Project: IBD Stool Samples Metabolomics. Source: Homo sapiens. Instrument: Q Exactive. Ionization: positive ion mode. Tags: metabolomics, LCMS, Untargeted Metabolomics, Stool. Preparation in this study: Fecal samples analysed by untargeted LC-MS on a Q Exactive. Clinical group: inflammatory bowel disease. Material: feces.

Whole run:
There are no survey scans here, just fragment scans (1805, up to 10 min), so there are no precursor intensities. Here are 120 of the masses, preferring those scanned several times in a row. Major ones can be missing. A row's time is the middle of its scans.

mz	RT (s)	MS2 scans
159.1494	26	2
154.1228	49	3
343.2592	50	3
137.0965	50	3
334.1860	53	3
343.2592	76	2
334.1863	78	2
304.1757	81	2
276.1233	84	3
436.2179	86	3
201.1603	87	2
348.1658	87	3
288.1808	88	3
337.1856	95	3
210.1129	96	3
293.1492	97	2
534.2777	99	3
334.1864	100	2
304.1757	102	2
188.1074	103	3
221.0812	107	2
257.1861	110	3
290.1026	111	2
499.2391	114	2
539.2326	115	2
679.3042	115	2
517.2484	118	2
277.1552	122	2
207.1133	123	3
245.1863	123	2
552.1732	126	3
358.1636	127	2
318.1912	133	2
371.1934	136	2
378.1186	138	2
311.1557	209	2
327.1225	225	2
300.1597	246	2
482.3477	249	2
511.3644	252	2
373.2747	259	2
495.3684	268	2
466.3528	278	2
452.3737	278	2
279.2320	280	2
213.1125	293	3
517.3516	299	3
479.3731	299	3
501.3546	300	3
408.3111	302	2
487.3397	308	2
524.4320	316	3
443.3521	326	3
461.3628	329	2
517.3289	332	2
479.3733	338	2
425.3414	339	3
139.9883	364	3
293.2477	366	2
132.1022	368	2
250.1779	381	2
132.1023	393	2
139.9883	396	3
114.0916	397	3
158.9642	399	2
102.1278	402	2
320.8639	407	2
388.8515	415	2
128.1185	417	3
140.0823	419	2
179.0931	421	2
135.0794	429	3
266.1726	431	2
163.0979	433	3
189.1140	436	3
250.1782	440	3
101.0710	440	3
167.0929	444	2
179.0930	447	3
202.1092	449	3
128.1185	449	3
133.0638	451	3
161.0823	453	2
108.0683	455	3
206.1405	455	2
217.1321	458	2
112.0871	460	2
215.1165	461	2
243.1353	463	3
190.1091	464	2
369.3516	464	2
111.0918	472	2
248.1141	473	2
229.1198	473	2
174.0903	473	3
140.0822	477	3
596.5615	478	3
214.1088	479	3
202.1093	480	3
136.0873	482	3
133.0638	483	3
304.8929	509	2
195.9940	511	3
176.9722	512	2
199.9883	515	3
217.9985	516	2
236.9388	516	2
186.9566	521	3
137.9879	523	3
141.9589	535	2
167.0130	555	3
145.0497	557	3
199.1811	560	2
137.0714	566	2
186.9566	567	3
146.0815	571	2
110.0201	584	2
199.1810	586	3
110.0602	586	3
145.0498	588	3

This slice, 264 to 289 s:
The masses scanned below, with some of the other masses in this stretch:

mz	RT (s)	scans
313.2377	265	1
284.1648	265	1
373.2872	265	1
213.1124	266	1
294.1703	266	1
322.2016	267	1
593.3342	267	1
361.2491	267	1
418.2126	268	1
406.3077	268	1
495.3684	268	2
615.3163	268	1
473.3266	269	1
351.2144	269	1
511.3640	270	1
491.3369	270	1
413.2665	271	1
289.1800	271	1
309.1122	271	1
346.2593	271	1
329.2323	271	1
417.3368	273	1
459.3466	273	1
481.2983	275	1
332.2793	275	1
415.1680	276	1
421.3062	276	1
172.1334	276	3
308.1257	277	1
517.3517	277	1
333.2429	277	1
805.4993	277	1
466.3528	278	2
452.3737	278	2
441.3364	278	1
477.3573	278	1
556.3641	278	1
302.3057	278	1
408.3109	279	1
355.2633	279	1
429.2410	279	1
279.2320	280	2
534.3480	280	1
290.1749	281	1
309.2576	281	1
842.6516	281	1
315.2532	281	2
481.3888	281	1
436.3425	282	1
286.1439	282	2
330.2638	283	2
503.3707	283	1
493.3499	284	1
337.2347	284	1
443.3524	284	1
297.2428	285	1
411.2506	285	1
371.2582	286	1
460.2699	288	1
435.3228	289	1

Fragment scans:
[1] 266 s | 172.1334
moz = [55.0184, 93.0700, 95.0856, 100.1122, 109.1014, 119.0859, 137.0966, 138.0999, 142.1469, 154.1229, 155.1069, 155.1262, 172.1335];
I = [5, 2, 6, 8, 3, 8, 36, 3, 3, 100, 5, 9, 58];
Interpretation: [M+H]+ of gabapentin (C9H17NO2); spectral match. NCC1(CC(=O)O)CCCCC1.
Fragment ions: 55.0184 C3H3O+ (loss of C6H15NO); 93.0700 C7H9+; 95.0856 C7H11+ (loss of C2H7NO2); 109.1014 C8H13+ (loss of CH5NO2); 119.0859 C9H11+ (loss of 2 H2O + NH3); 137.0966 C9H13O+ (loss of H2O + NH3); 154.1229 C9H16NO+ (loss of H2O); 155.1069 C9H15O2+ (loss of NH3); 172.1335 precursor

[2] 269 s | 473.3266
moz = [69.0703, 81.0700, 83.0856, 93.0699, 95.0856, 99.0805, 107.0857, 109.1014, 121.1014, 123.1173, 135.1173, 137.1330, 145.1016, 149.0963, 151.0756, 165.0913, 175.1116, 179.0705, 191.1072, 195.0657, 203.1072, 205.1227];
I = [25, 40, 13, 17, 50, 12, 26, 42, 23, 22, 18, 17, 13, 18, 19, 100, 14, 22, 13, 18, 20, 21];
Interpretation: Likely formula C27H46O5 ([M+Na]+, ion C27H46NaO5+).
Fragment ions: 69.0703 C5H9+; 81.0700 C6H9+; 83.0856 C6H11+; 93.0699 C7H9+; 95.0856 C7H11+; 99.0805 C6H11O+; 107.0857 C8H11+; 109.1014 C8H13+; 121.1014 C9H13+; 123.1173 C9H15+; 135.1173 C10H15+; 137.1330 C10H17+; 145.1016 C11H13+; 149.0963 C10H13O+; 151.0756 C9H11O2+; 165.0913 C10H13O2+; 175.1116 C12H15O+; 179.0705 C10H11O3+; 191.1072 C12H15O2+; 195.0657 C10H11O4+; 203.1072 C13H15O2+; 205.1227 C13H17O2+

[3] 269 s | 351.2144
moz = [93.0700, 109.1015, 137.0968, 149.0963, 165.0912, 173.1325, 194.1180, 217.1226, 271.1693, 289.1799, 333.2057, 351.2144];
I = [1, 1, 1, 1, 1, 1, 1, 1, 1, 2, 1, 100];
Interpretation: Ion formula probably C18H32NaO5+. Another ion of the same compound would help confirm this.

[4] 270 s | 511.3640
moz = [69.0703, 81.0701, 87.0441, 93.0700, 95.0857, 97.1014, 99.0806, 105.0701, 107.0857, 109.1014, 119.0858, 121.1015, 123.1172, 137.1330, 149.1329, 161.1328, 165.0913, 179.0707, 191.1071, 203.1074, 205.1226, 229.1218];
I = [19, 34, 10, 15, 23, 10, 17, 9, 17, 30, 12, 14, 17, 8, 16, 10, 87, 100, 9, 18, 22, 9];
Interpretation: Likely formula C29H50O7 ([M+H]+, ion C29H51O7+).
Possible structures for C29H50O7 [M+H]+ (probability): CC1=C(C)C(=O)C(CCC(C)(O)CCCC(C)(O)CCCC(C)(O)CCC(O)C(C)(C)O)=C(C)C1=O (in silico), p=0.12; not listed, p=0.88
Fragment ions: 69.0703 C5H9+; 81.0701 C6H9+; 87.0441 C4H7O2+; 93.0700 C7H9+; 95.0857 C7H11+; 97.1014 C7H13+; 99.0806 C6H11O+; 105.0701 C8H9+; 107.0857 C8H11+; 109.1014 C8H13+; 119.0858 C9H11+; 121.1015 C9H13+; 123.1172 C9H15+; 137.1330 C10H17+; 149.1329 C11H17+; 161.1328 C12H17+; 165.0913 C10H13O2+; 179.0707 C10H11O3+; 191.1071 C12H15O2+; 203.1074 C13H15O2+; 205.1226 C13H17O2+; 229.1218 C15H17O2+

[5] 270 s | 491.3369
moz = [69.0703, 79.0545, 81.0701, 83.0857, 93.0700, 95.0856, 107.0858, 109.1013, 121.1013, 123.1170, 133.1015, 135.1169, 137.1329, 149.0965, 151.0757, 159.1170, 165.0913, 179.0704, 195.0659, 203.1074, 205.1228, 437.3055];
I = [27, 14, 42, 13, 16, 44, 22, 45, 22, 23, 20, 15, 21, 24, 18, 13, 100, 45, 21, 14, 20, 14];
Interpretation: Composition C29H47O6+; not identified further. Another ion of the same compound would help confirm this.
Fragment ions: 69.0703 C5H9+; 79.0545 C6H7+; 81.0701 C6H9+; 83.0857 C6H11+; 93.0700 C7H9+; 95.0856 C7H11+; 107.0858 C8H11+; 109.1013 C8H13+; 121.1013 C9H13+; 123.1170 C9H15+; 133.1015 C10H13+; 135.1169 C10H15+; 137.1329 C10H17+; 149.0965 C10H13O+; 151.0757 C9H11O2+; 159.1170 C12H15+; 165.0913 C10H13O2+; 179.0704 C10H11O3+; 195.0659 C10H11O4+; 203.1074 C13H15O2+; 205.1228 C13H17O2+; 437.3055 C29H41O3+ (loss of 3 H2O)

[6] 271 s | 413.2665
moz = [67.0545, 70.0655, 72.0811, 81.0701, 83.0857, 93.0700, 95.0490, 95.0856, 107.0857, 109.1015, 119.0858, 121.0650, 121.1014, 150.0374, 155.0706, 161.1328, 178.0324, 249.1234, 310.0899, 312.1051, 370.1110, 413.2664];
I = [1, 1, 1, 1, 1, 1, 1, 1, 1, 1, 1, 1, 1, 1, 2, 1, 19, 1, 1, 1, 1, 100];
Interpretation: Ion formula probably C24H38NaO4+. This scan alone may not settle the call.

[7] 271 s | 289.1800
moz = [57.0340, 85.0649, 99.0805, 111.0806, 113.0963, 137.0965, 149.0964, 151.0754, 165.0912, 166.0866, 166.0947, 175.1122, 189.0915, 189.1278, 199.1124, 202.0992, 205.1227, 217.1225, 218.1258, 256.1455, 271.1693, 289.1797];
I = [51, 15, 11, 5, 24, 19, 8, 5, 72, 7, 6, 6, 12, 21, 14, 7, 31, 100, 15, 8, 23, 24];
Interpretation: Composition C18H25O3+; not identified further.
Fragment ions: 57.0340 C3H5O+; 85.0649 C5H9O+; 99.0805 C6H11O+ (loss of C12H14O2); 111.0806 C7H11O+ (loss of C11H14O2); 113.0963 C7H13O+ (loss of C11H12O2); 137.0965 C9H13O+ (loss of C9H12O2); 149.0964 C10H13O+ (loss of C8H12O2); 151.0754 C9H11O2+ (loss of C9H14O); 165.0912 C10H13O2+ (loss of C8H12O); 175.1122 C12H15O+ (loss of C6H10O2); 189.0915 C12H13O2+ (loss of C6H12O); 189.1278 C13H17O+ (loss of C5H8O2); 199.1124 C14H15O+ (loss of C4H10O2); 205.1227 C13H17O2+ (loss of C5H8O); 217.1225 C14H17O2+ (loss of C4H8O); 271.1693 C18H23O2+ (loss of H2O); 289.1797 precursor

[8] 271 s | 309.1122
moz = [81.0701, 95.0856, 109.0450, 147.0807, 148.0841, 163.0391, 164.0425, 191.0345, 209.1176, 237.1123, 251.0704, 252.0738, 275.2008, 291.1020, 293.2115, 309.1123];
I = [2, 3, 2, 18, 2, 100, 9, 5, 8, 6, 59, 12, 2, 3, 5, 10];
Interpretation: Likely formula C19H16O4 ([M+H]+, ion C19H17O4+).
Fragment ions: 147.0807 C10H11O+ (loss of C9H6O3); 163.0391 C9H7O3+ (loss of C10H10O); 191.0345 C10H7O4+ (loss of C9H10); 251.0704 C16H11O3+ (loss of C3H6O); 309.1123 precursor

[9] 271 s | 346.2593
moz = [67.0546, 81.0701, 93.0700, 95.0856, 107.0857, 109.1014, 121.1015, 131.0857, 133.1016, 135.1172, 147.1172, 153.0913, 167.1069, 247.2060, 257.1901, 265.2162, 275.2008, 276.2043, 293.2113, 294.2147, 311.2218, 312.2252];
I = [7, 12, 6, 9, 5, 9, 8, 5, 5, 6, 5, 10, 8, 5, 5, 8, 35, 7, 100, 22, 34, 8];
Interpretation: Likely formula C18H32O5 ([M+NH4]+, ion C18H36NO5+).
Fragment ions: 67.0546 C5H7+; 81.0701 C6H9+; 93.0700 C7H9+; 95.0856 C7H11+; 107.0857 C8H11+; 109.1014 C8H13+; 121.1015 C9H13+; 131.0857 C10H11+; 133.1016 C10H13+; 135.1172 C10H15+; 147.1172 C11H15+; 153.0913 C9H13O2+; 167.1069 C10H15O2+; 247.2060 C17H27O+; 257.1901 C18H25O+; 265.2162 C17H29O2+; 275.2008 C18H27O2+; 293.2113 C18H29O3+ (loss of 2 H2O + NH3); 311.2218 C18H31O4+ (loss of H2O + NH3)

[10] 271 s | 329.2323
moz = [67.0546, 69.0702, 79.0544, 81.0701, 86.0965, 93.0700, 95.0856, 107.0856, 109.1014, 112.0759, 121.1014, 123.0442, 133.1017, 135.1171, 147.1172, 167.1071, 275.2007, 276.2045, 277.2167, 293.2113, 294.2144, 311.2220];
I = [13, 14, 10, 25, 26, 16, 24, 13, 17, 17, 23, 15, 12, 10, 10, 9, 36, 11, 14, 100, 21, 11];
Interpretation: Elutes with scan 9, and together they fit one molecule, C18H32O5, as [M+NH4]+ there and [M+H]+ here. From this scan alone: Precursor loses H2O to 311.2220, 2 H2O to 293.2113, 3 H2O to 275.2007. Small ions: 167.1071 C10H15O2+, 135.1171 C10H15+, 123.0442 C7H7O2+, 121.1014 C9H13+, 112.0759 C6H10NO+, 109.1014 C8H13+, 107.0856 C8H11+, 95.0856 C7H11+, 93.0700 C7H9+, 86.0965 C5H12N+, 81.0701 C6H9+, 79.0544 C6H7+, 69.0702 C5H9+, 67.0546 C5H7+.

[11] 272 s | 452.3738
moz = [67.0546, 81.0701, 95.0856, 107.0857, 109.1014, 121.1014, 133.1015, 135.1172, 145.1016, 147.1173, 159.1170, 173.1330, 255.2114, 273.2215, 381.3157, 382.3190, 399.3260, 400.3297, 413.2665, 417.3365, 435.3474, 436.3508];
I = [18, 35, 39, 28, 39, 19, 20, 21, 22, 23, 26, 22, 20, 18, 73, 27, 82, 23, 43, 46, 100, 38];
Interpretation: Composition C27H50NO4+; not identified further.
Fragment ions: 67.0546 C5H7+; 81.0701 C6H9+; 95.0856 C7H11+; 107.0857 C8H11+; 109.1014 C8H13+; 121.1014 C9H13+; 133.1015 C10H13+; 135.1172 C10H15+; 145.1016 C11H13+; 147.1173 C11H15+; 159.1170 C12H15+; 173.1330 C13H17+; 381.3157 C27H41O+; 399.3260 C27H43O2+ (loss of 2 H2O + NH3); 417.3365 C27H45O3+ (loss of H2O + NH3); 435.3474 C27H47O4+ (loss of NH3)

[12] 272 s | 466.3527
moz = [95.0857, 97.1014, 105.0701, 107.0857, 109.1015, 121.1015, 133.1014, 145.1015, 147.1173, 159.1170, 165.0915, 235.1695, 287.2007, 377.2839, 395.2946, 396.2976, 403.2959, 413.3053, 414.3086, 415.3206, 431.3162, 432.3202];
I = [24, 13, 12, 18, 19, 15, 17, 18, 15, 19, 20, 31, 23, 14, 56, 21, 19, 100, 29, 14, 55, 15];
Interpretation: Likely formula C27H44O5 ([M+NH4]+, ion C27H48NO5+).
Fragment ions: 95.0857 C7H11+; 97.1014 C7H13+; 105.0701 C8H9+; 107.0857 C8H11+; 109.1015 C8H13+; 121.1015 C9H13+; 133.1014 C10H13+; 145.1015 C11H13+; 147.1173 C11H15+; 159.1170 C12H15+; 165.0915 C10H13O2+; 235.1695 C15H23O2+; 377.2839 C27H37O+; 395.2946 C27H39O2+; 413.3053 C27H41O3+ (loss of 2 H2O + NH3); 431.3162 C27H43O4+ (loss of H2O + NH3)

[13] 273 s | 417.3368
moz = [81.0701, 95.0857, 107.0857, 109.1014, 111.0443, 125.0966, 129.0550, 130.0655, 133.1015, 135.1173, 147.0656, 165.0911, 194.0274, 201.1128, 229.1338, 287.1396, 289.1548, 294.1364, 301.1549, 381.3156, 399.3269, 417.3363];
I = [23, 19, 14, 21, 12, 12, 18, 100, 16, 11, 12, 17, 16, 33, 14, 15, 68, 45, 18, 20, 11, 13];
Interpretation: Composition C27H45O3+; not identified further. Much of the strong signal is not assigned to this ion.

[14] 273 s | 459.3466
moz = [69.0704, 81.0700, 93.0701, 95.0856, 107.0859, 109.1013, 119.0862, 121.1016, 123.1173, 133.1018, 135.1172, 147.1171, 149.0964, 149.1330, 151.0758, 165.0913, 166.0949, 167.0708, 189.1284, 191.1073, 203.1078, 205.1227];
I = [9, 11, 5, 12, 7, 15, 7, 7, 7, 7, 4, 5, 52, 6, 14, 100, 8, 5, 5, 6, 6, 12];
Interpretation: Likely formula C29H46O4 ([M+H]+, ion C29H47O4+).
Possible structures for C29H46O4 [M+H]+ (probability): CC(=CCCC(C)CCCC(C)CCCC1(C)CCc2c(C)c(O)c(C)c(C)c2O1)C(=O)O (in silico), p=0.13; Cc1c(C)c2c(c(C=O)c1O)CCC(C)(C(=O)CCC(C)CCCC(C)CCCC(C)C)O2, p=0.04; not listed, p=0.83
Fragment ions: 69.0704 C5H9+; 81.0700 C6H9+; 93.0701 C7H9+; 95.0856 C7H11+; 107.0859 C8H11+; 109.1013 C8H13+; 119.0862 C9H11+; 121.1016 C9H13+; 123.1173 C9H15+; 133.1018 C10H13+; 135.1172 C10H15+; 147.1171 C11H15+; 149.0964 C10H13O+; 149.1330 C11H17+; 151.0758 C9H11O2+; 165.0913 C10H13O2+; 167.0708 C9H11O3+; 189.1284 C13H17O+; 191.1073 C12H15O2+; 203.1078 C13H15O2+; 205.1227 C13H17O2+

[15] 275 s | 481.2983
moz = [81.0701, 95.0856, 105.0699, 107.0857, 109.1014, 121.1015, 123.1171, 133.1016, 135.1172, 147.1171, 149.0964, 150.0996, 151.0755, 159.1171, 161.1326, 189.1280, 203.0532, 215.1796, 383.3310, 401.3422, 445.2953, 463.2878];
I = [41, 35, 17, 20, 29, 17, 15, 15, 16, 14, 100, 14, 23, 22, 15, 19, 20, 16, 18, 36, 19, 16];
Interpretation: Composition C27H45O5S+; not identified further. Class: Steroids and steroid derivatives. This scan alone may not settle the call.
Fragment ions: 81.0701 C6H9+; 95.0856 C7H11+; 105.0699 C8H9+; 107.0857 C8H11+; 109.1014 C8H13+; 121.1015 C9H13+; 123.1171 C9H15+; 133.1016 C10H13+; 135.1172 C10H15+; 147.1171 C11H15+; 149.0964 C10H13O+; 151.0755 C9H11O2+; 159.1171 C12H15+; 161.1326 C12H17+; 189.1280 C13H17O+; 203.0532 C12H11OS+; 215.1796 C16H23+; 383.3310 C27H43O+ (loss of H2O4S); 401.3422 C27H45O2+ (loss of SO3); 445.2953 C27H41O5+; 463.2878 C27H43O4S+ (loss of H2O)

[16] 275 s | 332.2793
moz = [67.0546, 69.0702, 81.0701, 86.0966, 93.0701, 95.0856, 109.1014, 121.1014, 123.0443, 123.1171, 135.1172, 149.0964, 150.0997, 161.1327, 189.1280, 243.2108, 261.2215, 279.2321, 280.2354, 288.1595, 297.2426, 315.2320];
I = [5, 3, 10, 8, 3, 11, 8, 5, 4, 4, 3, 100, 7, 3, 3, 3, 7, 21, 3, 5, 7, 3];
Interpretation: Likely formula C18H34O4 ([M+NH4]+, ion C18H38NO4+). This scan alone may not settle the call.
Fragment ions: 67.0546 C5H7+; 81.0701 C6H9+; 95.0856 C7H11+; 109.1014 C8H13+; 121.1014 C9H13+; 149.0964 C10H13O+; 261.2215 C18H29O+; 279.2321 C18H31O2+ (loss of 2 H2O + NH3); 297.2426 C18H33O3+ (loss of H2O + NH3)

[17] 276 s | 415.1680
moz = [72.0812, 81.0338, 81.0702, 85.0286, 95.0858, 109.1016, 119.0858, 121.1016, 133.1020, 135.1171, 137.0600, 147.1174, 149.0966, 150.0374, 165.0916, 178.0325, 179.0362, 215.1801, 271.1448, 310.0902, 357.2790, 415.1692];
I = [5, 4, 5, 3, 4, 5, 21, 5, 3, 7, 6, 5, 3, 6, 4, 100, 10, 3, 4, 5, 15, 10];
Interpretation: [M+H]+ of C22H26N2O4S; best candidate, uncertain: Diltiazem, COc1ccc(C2Sc3ccccc3N(CCN(C)C)C(=O)C2OC(C)=O)cc1.
Possible structures for C22H26N2O4S [M+H]+ (probability): Diltiazem, COc1ccc(C2Sc3ccccc3N(CCN(C)C)C(=O)C2OC(C)=O)cc1, p=0.56; not listed, p=0.44
Fragment ions: 72.0812 C4H10N+; 81.0702 C6H9+; 109.1016 C8H13+; 119.0858 C9H11+; 121.1016 C9H13+; 135.1171 C10H15+; 137.0600 C8H9O2+; 147.1174 C11H15+; 150.0374 C8H8NS+; 165.0916 C10H13O2+; 178.0325 C9H8NOS+; 310.0902 C18H16NO2S+ (loss of C4H11NO2); 415.1692 precursor

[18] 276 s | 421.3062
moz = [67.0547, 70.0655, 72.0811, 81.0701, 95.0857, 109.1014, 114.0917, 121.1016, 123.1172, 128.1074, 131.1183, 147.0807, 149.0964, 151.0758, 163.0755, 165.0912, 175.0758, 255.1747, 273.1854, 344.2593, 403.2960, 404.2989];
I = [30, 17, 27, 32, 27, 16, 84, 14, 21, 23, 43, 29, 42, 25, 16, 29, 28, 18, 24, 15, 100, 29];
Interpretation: Likely formula C24H40N2O4 ([M+H]+, ion C24H41N2O4+).
Fragment ions: 67.0547 C5H7+; 70.0655 C4H8N+; 72.0811 C4H10N+; 81.0701 C6H9+; 95.0857 C7H11+; 109.1014 C8H13+; 114.0917 C6H12NO+; 121.1016 C9H13+; 123.1172 C9H15+; 128.1074 C7H14NO+; 131.1183 C6H15N2O+; 147.0807 C10H11O+; 149.0964 C10H13O+; 151.0758 C9H11O2+; 163.0755 C10H11O2+; 165.0912 C10H13O2+; 175.0758 C11H11O2+; 273.1854 C18H25O2+ (loss of C6H16N2O2); 344.2593 C22H34NO2+ (loss of C2H7NO2); 403.2960 C24H39N2O3+ (loss of H2O)

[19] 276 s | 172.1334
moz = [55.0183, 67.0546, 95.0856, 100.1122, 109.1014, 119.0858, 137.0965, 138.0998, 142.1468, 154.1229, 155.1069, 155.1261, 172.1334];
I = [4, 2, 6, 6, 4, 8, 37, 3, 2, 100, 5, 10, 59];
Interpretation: C9H17NO2, seen as [M+H]+. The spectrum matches gabapentin, NCC1(CC(=O)O)CCCCC1 (MSI level 2).
Fragment ions: 55.0183 C3H3O+ (loss of C6H15NO); 67.0546 C5H7+ (loss of C4H11NO2); 95.0856 C7H11+ (loss of C2H7NO2); 109.1014 C8H13+ (loss of CH5NO2); 119.0858 C9H11+ (loss of 2 H2O + NH3); 137.0965 C9H13O+ (loss of H2O + NH3); 154.1229 C9H16NO+ (loss of H2O); 155.1069 C9H15O2+ (loss of NH3); 172.1334 precursor

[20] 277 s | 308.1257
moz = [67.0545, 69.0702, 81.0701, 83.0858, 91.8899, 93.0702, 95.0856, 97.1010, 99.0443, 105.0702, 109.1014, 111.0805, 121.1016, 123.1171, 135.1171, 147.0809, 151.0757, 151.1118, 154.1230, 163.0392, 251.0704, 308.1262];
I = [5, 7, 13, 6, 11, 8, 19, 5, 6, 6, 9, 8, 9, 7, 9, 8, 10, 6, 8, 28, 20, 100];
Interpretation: Ion formula probably C17H19NNaO3+.
Fragment ions: 67.0545 C5H7+; 69.0702 C5H9+; 81.0701 C6H9+; 83.0858 C6H11+; 93.0702 C7H9+; 95.0856 C7H11+; 97.1010 C7H13+; 99.0443 C5H7O2+; 105.0702 C8H9+; 109.1014 C8H13+ (loss of C9H6NNaO3); 111.0805 C7H11O+ (loss of C10H8NNaO2); 121.1016 C9H13+ (loss of C8H6NNaO3); 123.1171 C9H15+ (loss of C8H4NNaO3); 135.1171 C10H15+ (loss of C7H4NNaO3); 147.0809 C10H11O+ (loss of C7H8NNaO2); 151.0757 C9H11O2+ (loss of C8H8NNaO); 151.1118 C10H15O+ (loss of C7H4NNaO2); 154.1230 C9H16NO+ (loss of C8H3NaO2); 163.0392 C9H7O3+ (loss of C8H12NNa); 308.1262 precursor

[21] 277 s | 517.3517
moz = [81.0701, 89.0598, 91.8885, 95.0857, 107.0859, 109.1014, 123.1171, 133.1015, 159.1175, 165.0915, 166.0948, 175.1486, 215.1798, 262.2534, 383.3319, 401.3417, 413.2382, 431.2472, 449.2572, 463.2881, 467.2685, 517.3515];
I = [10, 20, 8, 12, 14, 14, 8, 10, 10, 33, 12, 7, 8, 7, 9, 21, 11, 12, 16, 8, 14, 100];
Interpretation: Ion formula probably C29H50NaO6+. Another ion of the same compound would help confirm this.
Fragment ions: 81.0701 C6H9+; 95.0857 C7H11+; 107.0859 C8H11+; 109.1014 C8H13+; 123.1171 C9H15+; 133.1015 C10H13+; 159.1175 C12H15+; 165.0915 C10H13O2+; 175.1486 C13H19+; 215.1798 C16H23+; 383.3319 C27H43O+; 401.3417 C27H45O2+ (loss of C2H5NaO4); 517.3515 precursor

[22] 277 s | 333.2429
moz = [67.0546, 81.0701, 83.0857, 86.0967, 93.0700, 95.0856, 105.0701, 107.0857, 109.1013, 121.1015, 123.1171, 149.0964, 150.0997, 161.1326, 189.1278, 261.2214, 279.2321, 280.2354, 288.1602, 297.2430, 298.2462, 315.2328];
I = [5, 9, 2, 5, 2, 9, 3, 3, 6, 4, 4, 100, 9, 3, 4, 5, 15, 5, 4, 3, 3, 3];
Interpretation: Composition C21H33O3+; not identified further.
Fragment ions: 67.0546 C5H7+; 81.0701 C6H9+; 95.0856 C7H11+; 109.1013 C8H13+; 123.1171 C9H15+; 149.0964 C10H13O+ (loss of C11H20O2); 261.2214 C18H29O+ (loss of C3H4O2); 279.2321 C18H31O2+ (loss of C3H2O)

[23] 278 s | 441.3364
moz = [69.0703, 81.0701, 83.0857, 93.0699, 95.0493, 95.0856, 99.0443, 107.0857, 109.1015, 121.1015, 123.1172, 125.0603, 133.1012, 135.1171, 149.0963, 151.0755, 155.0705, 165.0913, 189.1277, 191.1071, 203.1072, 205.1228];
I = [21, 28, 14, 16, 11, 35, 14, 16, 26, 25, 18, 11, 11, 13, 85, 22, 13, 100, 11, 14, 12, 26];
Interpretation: Comes out with scan 14, and together they fit one molecule, C29H46O4, as [M+H]+ there and [M+H-H2O]+ here. The ion is then C29H45O3+.
Fragment ions: 69.0703 C5H9+; 81.0701 C6H9+; 83.0857 C6H11+; 93.0699 C7H9+; 95.0493 C6H7O+; 95.0856 C7H11+; 99.0443 C5H7O2+; 107.0857 C8H11+; 109.1015 C8H13+; 121.1015 C9H13+; 123.1172 C9H15+; 125.0603 C7H9O2+; 133.1012 C10H13+; 135.1171 C10H15+; 149.0963 C10H13O+; 151.0755 C9H11O2+; 155.0705 C8H11O3+; 165.0913 C10H13O2+; 189.1277 C13H17O+; 191.1071 C12H15O2+; 203.1072 C13H15O2+; 205.1228 C13H17O2+

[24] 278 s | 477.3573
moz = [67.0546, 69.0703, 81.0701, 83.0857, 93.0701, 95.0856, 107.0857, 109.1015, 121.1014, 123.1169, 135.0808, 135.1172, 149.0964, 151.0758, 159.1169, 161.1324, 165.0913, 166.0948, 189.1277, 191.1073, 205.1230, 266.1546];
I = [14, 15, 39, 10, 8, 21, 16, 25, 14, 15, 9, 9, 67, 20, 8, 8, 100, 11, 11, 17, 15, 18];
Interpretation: Likely formula C29H48O5 ([M+H]+, ion C29H49O5+).
Possible structures for C29H48O5 [M+H]+ (probability): CC1=C(C)C(=O)C(CCC(C)(O)CCCC(C)CCCC(C)CCCC(C)C(=O)O)=C(C)C1=O, p=0.12; Cc1c(C)c2c(c(C)c1O)CCC(C)(CCCC(C)CCCC(C)(O)CCCC(C)C(=O)O)O2 (in silico), p=0.09; Cc1c(C)c2c(c(C)c1O)C=CC(C)(CCCC(CO)CCCC(CO)CCCC(C)CO)O2, p=0.04; not listed, p=0.75
Fragment ions: 67.0546 C5H7+; 69.0703 C5H9+; 81.0701 C6H9+; 83.0857 C6H11+; 93.0701 C7H9+; 95.0856 C7H11+; 107.0857 C8H11+; 109.1015 C8H13+; 121.1014 C9H13+; 123.1169 C9H15+; 135.0808 C9H11O+; 135.1172 C10H15+; 149.0964 C10H13O+; 151.0758 C9H11O2+; 159.1169 C12H15+; 161.1324 C12H17+; 165.0913 C10H13O2+; 189.1277 C13H17O+; 191.1073 C12H15O2+; 205.1230 C13H17O2+

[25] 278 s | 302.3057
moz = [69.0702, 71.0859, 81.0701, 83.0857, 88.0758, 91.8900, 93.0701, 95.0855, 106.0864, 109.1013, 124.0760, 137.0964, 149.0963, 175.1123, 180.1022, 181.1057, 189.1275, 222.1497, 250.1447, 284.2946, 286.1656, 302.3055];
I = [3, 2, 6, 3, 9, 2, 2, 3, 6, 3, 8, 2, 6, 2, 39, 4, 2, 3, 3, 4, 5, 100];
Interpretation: Composition C18H40NO2+; not identified further.

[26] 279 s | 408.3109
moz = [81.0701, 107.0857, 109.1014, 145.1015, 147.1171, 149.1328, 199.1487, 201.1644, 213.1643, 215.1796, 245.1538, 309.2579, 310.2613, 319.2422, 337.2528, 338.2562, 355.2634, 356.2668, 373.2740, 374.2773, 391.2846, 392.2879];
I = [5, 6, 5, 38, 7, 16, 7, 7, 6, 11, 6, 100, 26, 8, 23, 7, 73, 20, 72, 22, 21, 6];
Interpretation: Tentative: 12-Ketolithocholic acid (C24H38O4, [M+NH4]+), CC(CCC(=O)O)C1CCC2C3CCC4CC(O)CCC4(C)C3CC(=O)C12C, or a close isomer.
Fragment ions: 81.0701 C6H9+; 107.0857 C8H11+; 109.1014 C8H13+; 145.1015 C11H13+; 147.1171 C11H15+; 149.1328 C11H17+; 199.1487 C15H19+; 201.1644 C15H21+; 213.1643 C16H21+; 215.1796 C16H23+ (loss of C8H19NO4); 309.2579 C23H33+; 337.2528 C24H33O+; 355.2634 C24H35O2+ (loss of 2 H2O + NH3); 373.2740 C24H37O3+ (loss of H2O + NH3); 391.2846 C24H39O4+ (loss of NH3)

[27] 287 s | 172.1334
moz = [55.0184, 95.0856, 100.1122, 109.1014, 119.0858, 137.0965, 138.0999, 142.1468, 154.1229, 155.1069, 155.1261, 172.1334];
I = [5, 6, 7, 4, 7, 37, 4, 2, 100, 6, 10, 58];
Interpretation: [M+H]+, C9H17NO2, NCC1(CC(=O)O)CCCCC1, gabapentin [level 2].
Fragment ions: 55.0184 C3H3O+ (loss of C6H15NO); 95.0856 C7H11+ (loss of C2H7NO2); 109.1014 C8H13+ (loss of CH5NO2); 119.0858 C9H11+ (loss of 2 H2O + NH3); 137.0965 C9H13O+ (loss of H2O + NH3); 154.1229 C9H16NO+ (loss of H2O); 155.1069 C9H15O2+ (loss of NH3); 172.1334 precursor

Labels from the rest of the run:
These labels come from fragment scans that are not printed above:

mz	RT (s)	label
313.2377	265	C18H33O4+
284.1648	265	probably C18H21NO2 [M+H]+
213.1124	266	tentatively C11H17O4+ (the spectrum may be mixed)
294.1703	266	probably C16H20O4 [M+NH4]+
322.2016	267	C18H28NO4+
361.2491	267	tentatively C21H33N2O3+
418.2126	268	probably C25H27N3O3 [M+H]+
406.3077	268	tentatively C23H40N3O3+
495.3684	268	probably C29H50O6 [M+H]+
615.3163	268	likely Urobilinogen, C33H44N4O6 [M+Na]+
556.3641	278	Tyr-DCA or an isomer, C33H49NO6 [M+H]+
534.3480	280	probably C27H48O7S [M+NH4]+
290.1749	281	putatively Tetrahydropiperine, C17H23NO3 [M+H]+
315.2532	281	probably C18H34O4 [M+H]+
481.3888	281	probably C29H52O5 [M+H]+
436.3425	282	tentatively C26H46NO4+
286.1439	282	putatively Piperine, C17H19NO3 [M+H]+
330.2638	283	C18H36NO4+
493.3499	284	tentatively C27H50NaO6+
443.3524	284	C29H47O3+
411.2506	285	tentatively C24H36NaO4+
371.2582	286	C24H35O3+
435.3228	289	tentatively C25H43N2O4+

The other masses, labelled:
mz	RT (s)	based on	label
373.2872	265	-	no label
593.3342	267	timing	probably [M+H]+ of the molecule that gives 615.3163 (likely Urobilinogen)
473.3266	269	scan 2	probably C27H46O5 [M+Na]+
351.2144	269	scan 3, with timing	probably [M+Na]+ of the molecule that gives 346.2593 (C18H32O5)
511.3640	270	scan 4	probably C29H50O7 [M+H]+
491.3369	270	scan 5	probably C29H47O6+
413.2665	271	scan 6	tentatively C24H38NaO4+
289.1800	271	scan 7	C18H25O3+
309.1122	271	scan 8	probably C19H16O4 [M+H]+
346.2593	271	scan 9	probably C18H32O5 [M+NH4]+
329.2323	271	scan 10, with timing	probably [M+H]+ of the molecule that gives 346.2593 (C18H32O5)
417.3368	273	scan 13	probably C27H45O3+ (the spectrum may be mixed)
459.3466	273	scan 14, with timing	probably [M+H-H2O]+ of the molecule that gives 477.3573 (C29H48O5)
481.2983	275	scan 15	probably C27H45O5S+
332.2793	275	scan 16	probably C18H34O4 [M+NH4]+
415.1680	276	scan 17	tentatively Diltiazem, C22H26N2O4S [M+H]+
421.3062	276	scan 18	probably C24H40N2O4 [M+H]+
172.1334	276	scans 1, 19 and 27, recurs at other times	putatively gabapentin, C9H17NO2 [M+H]+ (perhaps background, or a peak's tail)
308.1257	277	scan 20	tentatively C17H19NNaO3+
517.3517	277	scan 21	tentatively C29H50NaO6+
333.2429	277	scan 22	C21H33O3+
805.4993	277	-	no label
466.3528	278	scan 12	probably C27H44O5 [M+NH4]+
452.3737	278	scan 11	C27H50NO4+
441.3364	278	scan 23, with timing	probably [M+H-2H2O]+ of the molecule that gives 477.3573 (C29H48O5)
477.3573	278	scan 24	probably C29H48O5 [M+H]+
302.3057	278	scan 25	probably C18H40NO2+
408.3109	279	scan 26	tentatively 12-Ketolithocholic acid or an isomer, C24H38O4 [M+NH4]+
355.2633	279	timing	probably [M+H-2H2O]+ of the molecule that gives 408.3109 (tentatively 12-Ketolithocholic acid or an isomer)
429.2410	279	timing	probably [M+K]+ of the molecule that gives 408.3109 (tentatively 12-Ketolithocholic acid or an isomer)
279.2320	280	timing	probably [M+H-2H2O]+ of the molecule that gives 332.2793 (C18H34O4)
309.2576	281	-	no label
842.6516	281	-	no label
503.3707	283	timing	probably [M+Na]+ of the molecule that gives 481.3888 (C29H52O5)
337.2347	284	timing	probably [M+Na]+ of the molecule that gives 315.2532 (C18H34O4)
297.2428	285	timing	probably [M+H-H2O]+ of the molecule that gives 315.2532 (C18H34O4)
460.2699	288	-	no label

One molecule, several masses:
- At 268 s, 2 masses probably come from one molecule, likely Urobilinogen (C33H44N4O6): 615.3163 [M+Na]+ and 593.3342 [M+H]+.
- At 271 s, 3 masses probably come from one molecule, C18H32O5: 346.2593 [M+NH4]+, 329.2323 [M+H]+ and 351.2144 [M+Na]+.
- At 275 s, 2 masses probably come from one molecule, C18H34O4: 332.2793 [M+NH4]+ and 279.2320 [M+H-2H2O]+.
- At 278 s, 3 masses probably come from one molecule, C29H48O5: 477.3573 [M+H]+, 459.3466 [M+H-H2O]+ and 441.3364 [M+H-2H2O]+.
- At 279 s, 3 masses probably come from one molecule, tentatively 12-Ketolithocholic acid or an isomer (C24H38O4): 408.3109 [M+NH4]+, 429.2410 [M+K]+ and 355.2633 [M+H-2H2O]+.
- At 281 s, 3 masses probably come from one molecule, C18H34O4: 315.2532 [M+H]+, 337.2347 [M+Na]+ and 297.2428 [M+H-H2O]+.
- At 281 s, 2 masses probably come from one molecule, C29H52O5: 481.3888 [M+H]+ and 503.3707 [M+Na]+.